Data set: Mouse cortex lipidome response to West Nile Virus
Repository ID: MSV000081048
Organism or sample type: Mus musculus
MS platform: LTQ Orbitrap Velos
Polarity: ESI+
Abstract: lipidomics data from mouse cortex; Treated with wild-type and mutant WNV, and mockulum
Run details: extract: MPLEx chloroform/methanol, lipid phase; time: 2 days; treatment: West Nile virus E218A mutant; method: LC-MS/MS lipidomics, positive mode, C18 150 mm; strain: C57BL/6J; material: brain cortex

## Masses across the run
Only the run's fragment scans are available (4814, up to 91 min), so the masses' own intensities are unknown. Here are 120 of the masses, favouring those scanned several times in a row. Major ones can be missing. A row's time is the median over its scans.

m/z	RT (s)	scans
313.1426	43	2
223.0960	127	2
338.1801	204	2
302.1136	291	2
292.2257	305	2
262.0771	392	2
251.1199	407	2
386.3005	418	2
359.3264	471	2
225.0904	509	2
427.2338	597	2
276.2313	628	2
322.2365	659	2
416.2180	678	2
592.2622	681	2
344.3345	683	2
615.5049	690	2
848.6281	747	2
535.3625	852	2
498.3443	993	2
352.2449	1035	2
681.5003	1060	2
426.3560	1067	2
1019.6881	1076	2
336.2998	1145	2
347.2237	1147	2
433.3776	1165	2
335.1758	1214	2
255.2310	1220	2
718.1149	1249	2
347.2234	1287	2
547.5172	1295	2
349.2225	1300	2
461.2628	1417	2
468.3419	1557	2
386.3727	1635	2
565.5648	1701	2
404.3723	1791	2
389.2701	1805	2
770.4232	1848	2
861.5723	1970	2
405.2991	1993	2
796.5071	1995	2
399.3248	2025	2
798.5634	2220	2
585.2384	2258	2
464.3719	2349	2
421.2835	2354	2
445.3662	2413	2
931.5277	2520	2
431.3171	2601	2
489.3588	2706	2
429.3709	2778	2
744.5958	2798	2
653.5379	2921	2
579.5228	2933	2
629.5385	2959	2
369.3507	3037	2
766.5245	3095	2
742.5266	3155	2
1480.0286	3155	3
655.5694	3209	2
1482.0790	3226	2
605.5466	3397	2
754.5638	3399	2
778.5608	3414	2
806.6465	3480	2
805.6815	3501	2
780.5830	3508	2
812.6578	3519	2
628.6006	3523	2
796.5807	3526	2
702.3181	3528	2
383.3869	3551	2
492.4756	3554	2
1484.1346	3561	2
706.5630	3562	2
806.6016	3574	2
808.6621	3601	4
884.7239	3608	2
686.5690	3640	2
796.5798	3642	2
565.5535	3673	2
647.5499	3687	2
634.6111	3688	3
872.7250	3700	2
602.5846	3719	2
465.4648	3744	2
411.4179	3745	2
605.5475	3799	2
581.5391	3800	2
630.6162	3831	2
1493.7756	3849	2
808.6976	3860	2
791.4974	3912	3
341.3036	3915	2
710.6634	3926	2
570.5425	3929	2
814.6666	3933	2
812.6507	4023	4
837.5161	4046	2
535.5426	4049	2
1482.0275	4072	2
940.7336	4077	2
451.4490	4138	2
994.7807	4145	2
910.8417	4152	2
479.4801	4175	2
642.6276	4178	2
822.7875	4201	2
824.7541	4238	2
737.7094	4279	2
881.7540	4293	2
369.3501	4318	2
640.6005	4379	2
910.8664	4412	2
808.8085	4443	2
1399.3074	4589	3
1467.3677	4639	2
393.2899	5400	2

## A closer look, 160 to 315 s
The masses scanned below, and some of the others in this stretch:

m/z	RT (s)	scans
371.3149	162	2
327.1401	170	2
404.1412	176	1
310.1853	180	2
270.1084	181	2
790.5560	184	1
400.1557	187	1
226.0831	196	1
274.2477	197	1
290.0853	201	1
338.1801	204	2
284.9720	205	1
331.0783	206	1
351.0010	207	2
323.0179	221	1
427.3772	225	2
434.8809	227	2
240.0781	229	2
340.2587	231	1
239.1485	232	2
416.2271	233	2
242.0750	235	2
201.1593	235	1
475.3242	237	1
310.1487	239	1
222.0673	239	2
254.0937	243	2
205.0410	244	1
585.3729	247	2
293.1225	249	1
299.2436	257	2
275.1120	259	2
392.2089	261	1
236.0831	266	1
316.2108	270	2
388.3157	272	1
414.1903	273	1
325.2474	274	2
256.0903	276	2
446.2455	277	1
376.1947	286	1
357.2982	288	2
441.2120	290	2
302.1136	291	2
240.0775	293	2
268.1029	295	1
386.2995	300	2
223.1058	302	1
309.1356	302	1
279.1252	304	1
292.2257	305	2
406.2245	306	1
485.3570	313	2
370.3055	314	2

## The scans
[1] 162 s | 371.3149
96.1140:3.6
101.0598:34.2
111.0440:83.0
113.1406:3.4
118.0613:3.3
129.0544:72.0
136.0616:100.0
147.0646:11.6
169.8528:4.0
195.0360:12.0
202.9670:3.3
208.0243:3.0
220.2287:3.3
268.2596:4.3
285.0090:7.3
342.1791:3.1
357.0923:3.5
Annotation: Ion formula probably C22H43O4+. A better scan would help confirm this. (p = 0.73).
Peak formulas, by exact mass: 101.0598 C5H9O2+; 111.0440 C6H7O2+; 129.0544 C6H9O3+; 147.0646 C6H11O4+

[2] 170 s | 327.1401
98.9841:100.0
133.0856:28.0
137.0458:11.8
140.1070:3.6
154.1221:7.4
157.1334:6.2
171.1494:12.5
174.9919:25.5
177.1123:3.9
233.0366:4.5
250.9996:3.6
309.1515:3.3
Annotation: Ion formula probably C14H24NaO7+. The call may need more than this one scan. (p = 0.71).
Peak formulas, by exact mass: 133.0856 C6H13O3+

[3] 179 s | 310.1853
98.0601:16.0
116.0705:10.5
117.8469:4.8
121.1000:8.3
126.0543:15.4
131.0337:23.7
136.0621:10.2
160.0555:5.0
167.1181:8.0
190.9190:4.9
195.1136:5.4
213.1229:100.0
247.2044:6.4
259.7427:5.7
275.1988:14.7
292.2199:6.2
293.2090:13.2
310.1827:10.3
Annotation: By mass alone: 167.1181 C9H15N2O+, 116.0705 C5H10NO2+, 98.0601 C5H8NO+. Formula: undetermined. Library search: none.

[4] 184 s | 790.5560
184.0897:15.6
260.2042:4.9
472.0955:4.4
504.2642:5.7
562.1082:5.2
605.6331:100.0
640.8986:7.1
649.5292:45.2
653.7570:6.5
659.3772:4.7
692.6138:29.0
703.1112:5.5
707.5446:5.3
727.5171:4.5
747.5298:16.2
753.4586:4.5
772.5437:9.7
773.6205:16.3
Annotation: Ion formula probably C42H81NO10P+. Some main peaks are unassigned, so the spectrum may be mixed.

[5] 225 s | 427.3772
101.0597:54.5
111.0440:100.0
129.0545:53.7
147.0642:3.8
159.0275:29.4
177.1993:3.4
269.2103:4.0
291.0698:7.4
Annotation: Likely formula C26H50O4 ([M+H]+, ion C26H51O4+). (p = 0.98). Class: Fatty Acyls.
Structure candidates for C26H50O4 [M+H]+, most likely first: bis(8-methylnonyl) hexanedioate, CC(C)CCCCCCCOC(=O)CCCCC(=O)OCCCCCCCC(C)C: 0.21; didecyl hexanedioate, CCCCCCCCCCOC(=O)CCCCC(=O)OCCCCCCCCCC: 0.08; bis(5-methyl-2-propan-2-ylhexyl) hexanedioate, CC(C)CCC(COC(=O)CCCCC(=O)OCC(CCC(C)C)C(C)C)C(C)C: 0.03; none of these: 0.68
Peak formulas, by exact mass: 101.0597 C5H9O2+; 111.0440 C6H7O2+; 129.0545 C6H9O3+

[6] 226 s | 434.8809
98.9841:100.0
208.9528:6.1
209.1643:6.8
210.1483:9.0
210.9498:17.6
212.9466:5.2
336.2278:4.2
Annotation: Likely inorganic or metal-containing ion. (p = 0.80)

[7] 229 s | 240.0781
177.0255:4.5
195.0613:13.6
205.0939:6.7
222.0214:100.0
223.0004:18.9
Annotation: Composition C12H15ClNO2+; not identified further. A better scan would help confirm this. Some main peaks are unassigned, so the spectrum may be mixed.

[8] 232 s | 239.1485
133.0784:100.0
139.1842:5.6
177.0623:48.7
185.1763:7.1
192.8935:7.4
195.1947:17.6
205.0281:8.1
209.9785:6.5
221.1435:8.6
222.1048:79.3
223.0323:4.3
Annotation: Ion formula probably C10H23O6+. A better scan would help confirm this. Some main peaks are unassigned, so the spectrum may be mixed.

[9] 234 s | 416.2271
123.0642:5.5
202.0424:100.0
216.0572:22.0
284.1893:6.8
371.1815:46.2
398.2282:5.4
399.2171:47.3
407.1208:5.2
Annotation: Ion formula probably C20H34NO8+. A better scan would help confirm this.

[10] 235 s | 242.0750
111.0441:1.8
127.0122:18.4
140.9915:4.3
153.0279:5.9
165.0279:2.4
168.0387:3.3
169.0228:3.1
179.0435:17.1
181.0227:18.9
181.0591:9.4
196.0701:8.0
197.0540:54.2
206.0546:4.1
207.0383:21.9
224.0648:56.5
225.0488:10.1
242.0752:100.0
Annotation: Mass differences fit NH3 to 225.0488, H2O to 224.0648, H2O + NH3 to 207.0383, CH3NO to 197.0540. Tentative formulas, best first: C7H13N3NaO5+ 0.09. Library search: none.

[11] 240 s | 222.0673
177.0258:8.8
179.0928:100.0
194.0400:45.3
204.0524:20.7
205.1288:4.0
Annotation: Composition C12H13ClNO+; not identified further. A better scan would help confirm this. Some main peaks are unassigned, so the spectrum may be mixed.

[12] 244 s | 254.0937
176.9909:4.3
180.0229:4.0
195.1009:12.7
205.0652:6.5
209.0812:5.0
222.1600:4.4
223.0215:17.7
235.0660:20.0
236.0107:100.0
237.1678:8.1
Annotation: Composition C13H17ClNO2+; not identified further. A better scan would help confirm this. Some main peaks are unassigned, so the spectrum may be mixed.

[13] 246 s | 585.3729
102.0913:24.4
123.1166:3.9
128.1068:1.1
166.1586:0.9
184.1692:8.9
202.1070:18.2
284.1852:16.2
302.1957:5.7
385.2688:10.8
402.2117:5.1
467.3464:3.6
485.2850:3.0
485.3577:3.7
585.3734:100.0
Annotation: Likely formula C30H52N2O9 ([M+H]+, ion C30H53N2O9+). (p = 0.71).
Peak formulas, by exact mass: 102.0913 C5H12NO+; 123.1166 C9H15+; 128.1068 C7H14NO+; 184.1692 C11H22NO+; 202.1070 C9H16NO4+; 284.1852 C15H26NO4+; 302.1957 C15H28NO5+; 385.2688 C20H37N2O5+; 402.2117 C19H32NO8+; 467.3464 C26H47N2O5+; 485.2850 C24H41N2O8+; 485.3577 C26H49N2O6+; 585.3734 C30H53N2O9+ precursor

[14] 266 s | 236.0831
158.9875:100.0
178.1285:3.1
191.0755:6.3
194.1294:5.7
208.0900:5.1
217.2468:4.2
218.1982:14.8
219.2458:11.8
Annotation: Ion formula probably C13H15ClNO+. This ion alone may not settle the call. Some main peaks are unassigned, so the spectrum may be mixed.

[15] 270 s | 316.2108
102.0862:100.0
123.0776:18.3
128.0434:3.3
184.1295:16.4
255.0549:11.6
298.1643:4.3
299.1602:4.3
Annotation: Ion formula probably C16H30NO5+. A better scan would help confirm this. Some main peaks are unassigned, so the spectrum may be mixed.

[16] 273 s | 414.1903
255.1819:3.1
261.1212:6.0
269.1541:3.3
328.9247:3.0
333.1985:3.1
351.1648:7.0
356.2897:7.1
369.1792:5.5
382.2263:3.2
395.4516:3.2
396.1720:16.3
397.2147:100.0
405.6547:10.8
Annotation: Ion formula probably C21H30ClN3NaO2+. This ion alone may not settle the call. Some main peaks are unassigned, so the spectrum may be mixed.

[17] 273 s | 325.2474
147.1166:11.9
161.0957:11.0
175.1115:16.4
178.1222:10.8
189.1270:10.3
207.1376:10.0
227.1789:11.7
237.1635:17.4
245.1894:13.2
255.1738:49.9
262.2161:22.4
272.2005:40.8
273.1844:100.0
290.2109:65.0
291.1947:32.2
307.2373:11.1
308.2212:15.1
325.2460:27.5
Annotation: Ion formula probably C18H33N2O3+. The call may need more than this one scan. (p = 0.68).
Peak formulas, by exact mass: 147.1166 C11H15+; 161.0957 C11H13O+; 175.1115 C12H15O+; 178.1222 C11H16NO+; 207.1376 C13H19O2+; 227.1789 C17H23+; 245.1894 C17H25O+; 262.2161 C17H28NO+; 272.2005 C18H26NO+; 290.2109 C18H28NO2+; 307.2373 C18H31N2O2+; 308.2212 C18H30NO3+; 325.2460 C18H33N2O3+ precursor

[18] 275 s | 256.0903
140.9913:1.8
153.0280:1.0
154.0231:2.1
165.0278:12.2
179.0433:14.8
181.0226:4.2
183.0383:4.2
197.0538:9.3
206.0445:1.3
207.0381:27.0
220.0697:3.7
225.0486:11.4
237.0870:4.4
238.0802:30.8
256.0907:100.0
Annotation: Mass differences fit H2O to 238.0802, CH5N to 225.0486, 2 H2O to 220.0697, C3H9NO2 to 165.0278. Formula: undetermined. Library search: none.

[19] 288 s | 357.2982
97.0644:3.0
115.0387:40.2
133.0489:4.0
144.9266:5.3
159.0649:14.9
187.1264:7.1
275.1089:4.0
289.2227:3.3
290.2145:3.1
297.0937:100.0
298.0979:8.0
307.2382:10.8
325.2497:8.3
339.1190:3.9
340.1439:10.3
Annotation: Ion formula probably C21H41O4+. A better scan would help confirm this.

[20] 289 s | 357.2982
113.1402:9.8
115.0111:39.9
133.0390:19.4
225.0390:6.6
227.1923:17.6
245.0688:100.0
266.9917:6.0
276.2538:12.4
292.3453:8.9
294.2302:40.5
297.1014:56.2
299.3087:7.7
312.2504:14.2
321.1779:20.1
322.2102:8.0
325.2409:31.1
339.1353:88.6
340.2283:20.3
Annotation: Ion formula probably C21H41O4+. A better scan would help confirm this. Some main peaks are unassigned, so the spectrum may be mixed.

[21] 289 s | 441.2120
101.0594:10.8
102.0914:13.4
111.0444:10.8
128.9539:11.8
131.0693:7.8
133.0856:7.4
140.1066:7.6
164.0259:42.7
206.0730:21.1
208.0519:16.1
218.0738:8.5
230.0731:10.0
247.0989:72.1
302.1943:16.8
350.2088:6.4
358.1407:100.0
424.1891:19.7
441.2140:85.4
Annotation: Ion formula probably C23H29N4O5+. A better scan would help confirm this. (p = 0.74).
Peak formulas, by exact mass: 101.0594 C5H9O2+; 102.0914 C5H12NO+; 111.0444 C6H7O2+; 131.0693 C6H11O3+; 140.1066 C8H14NO+; 206.0730 C15H10O+•; 208.0519 C14H8O2+•; 230.0731 C17H10O+•; 358.1407 C18H20N3O5+; 441.2140 C23H29N4O5+ precursor

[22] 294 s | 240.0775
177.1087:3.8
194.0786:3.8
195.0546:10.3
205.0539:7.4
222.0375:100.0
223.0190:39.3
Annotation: Composition C12H15ClNO2+; not identified further. A better scan would help confirm this. Some main peaks are unassigned, so the spectrum may be mixed.

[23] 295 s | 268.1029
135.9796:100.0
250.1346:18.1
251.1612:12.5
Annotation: Formula: undetermined. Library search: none.

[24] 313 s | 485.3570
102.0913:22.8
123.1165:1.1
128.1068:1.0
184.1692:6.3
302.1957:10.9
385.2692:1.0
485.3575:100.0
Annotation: [M+H]+ of C26H48N2O6, probably CC1(C)CC(OC(=O)CCC(=O)OC2CC(C)(C)N(CCO)C(C)(C)C2)CC(C)(C)N1CCO. (p = 0.71).
Structure candidates for C26H48N2O6 [M+H]+, most likely first: CC1(C)CC(OC(=O)CCC(=O)OC2CC(C)(C)N(CCO)C(C)(C)C2)CC(C)(C)N1CCO: 0.71; CCON1C(C)(C)CC(OC(=O)CCC(=O)OC2CC(C)(C)N(OCC)C(C)(C)C2)CC1(C)C: 0.04; none of these: 0.25
Peak formulas, by exact mass: 102.0913 C5H12NO+; 123.1165 C9H15+; 128.1068 C7H14NO+; 184.1692 C11H22NO+; 302.1957 C15H28NO5+; 385.2692 C20H37N2O5+; 485.3575 C26H49N2O6+ precursor

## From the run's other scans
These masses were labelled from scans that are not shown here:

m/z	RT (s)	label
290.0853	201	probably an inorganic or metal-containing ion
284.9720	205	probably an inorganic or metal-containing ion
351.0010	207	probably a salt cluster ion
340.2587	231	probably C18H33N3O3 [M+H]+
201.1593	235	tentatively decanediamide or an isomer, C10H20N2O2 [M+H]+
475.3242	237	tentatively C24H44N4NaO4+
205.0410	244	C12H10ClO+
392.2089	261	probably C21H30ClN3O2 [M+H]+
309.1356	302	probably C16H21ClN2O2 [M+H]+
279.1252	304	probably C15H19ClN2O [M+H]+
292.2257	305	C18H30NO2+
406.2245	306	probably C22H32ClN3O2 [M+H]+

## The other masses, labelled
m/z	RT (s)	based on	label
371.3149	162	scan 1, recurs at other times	tentatively C22H43O4+ (perhaps background, or a peak's tail)
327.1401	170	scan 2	tentatively C14H24NaO7+
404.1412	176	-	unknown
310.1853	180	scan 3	unknown
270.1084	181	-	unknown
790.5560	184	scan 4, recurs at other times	tentatively C42H81NO10P+ (the spectrum may be mixed) (perhaps background, or a peak's tail)
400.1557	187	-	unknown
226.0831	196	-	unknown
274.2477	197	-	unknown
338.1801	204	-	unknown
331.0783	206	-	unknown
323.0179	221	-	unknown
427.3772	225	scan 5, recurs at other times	probably C26H50O4 [M+H]+ (perhaps background, or a peak's tail)
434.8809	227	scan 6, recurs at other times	probably an inorganic or metal-containing ion (perhaps background, or a peak's tail)
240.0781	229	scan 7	probably C12H15ClNO2+ (the spectrum may be mixed)
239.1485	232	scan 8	tentatively C10H23O6+ (the spectrum may be mixed)
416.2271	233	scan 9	tentatively C20H34NO8+
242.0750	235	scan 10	unknown
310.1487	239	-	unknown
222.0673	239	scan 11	probably C12H13ClNO+ (the spectrum may be mixed)
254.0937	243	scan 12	probably C13H17ClNO2+ (the spectrum may be mixed)
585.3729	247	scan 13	probably C30H52N2O9 [M+H]+
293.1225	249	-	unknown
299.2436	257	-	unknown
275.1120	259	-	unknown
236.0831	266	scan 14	tentatively C13H15ClNO+ (the spectrum may be mixed)
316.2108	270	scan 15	tentatively C16H30NO5+ (the spectrum may be mixed)
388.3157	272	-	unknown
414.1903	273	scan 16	tentatively C21H30ClN3NaO2+ (the spectrum may be mixed)
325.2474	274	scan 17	tentatively C18H33N2O3+
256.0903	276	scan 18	unknown
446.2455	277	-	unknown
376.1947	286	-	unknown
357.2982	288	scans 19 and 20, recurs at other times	tentatively C21H41O4+ (perhaps background, or a peak's tail)
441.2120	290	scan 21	tentatively C23H29N4O5+
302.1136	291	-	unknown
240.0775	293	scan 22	probably C12H15ClNO2+ (the spectrum may be mixed)
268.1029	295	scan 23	unknown
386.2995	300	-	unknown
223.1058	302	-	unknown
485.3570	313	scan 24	likely CC1(C)CC(OC(=O)CCC(=O)OC2CC(C)(C)N(CCO)C(C)(C)C2)CC(C)(C)N1CCO, C26H48N2O6 [M+H]+, usually a lab contaminant
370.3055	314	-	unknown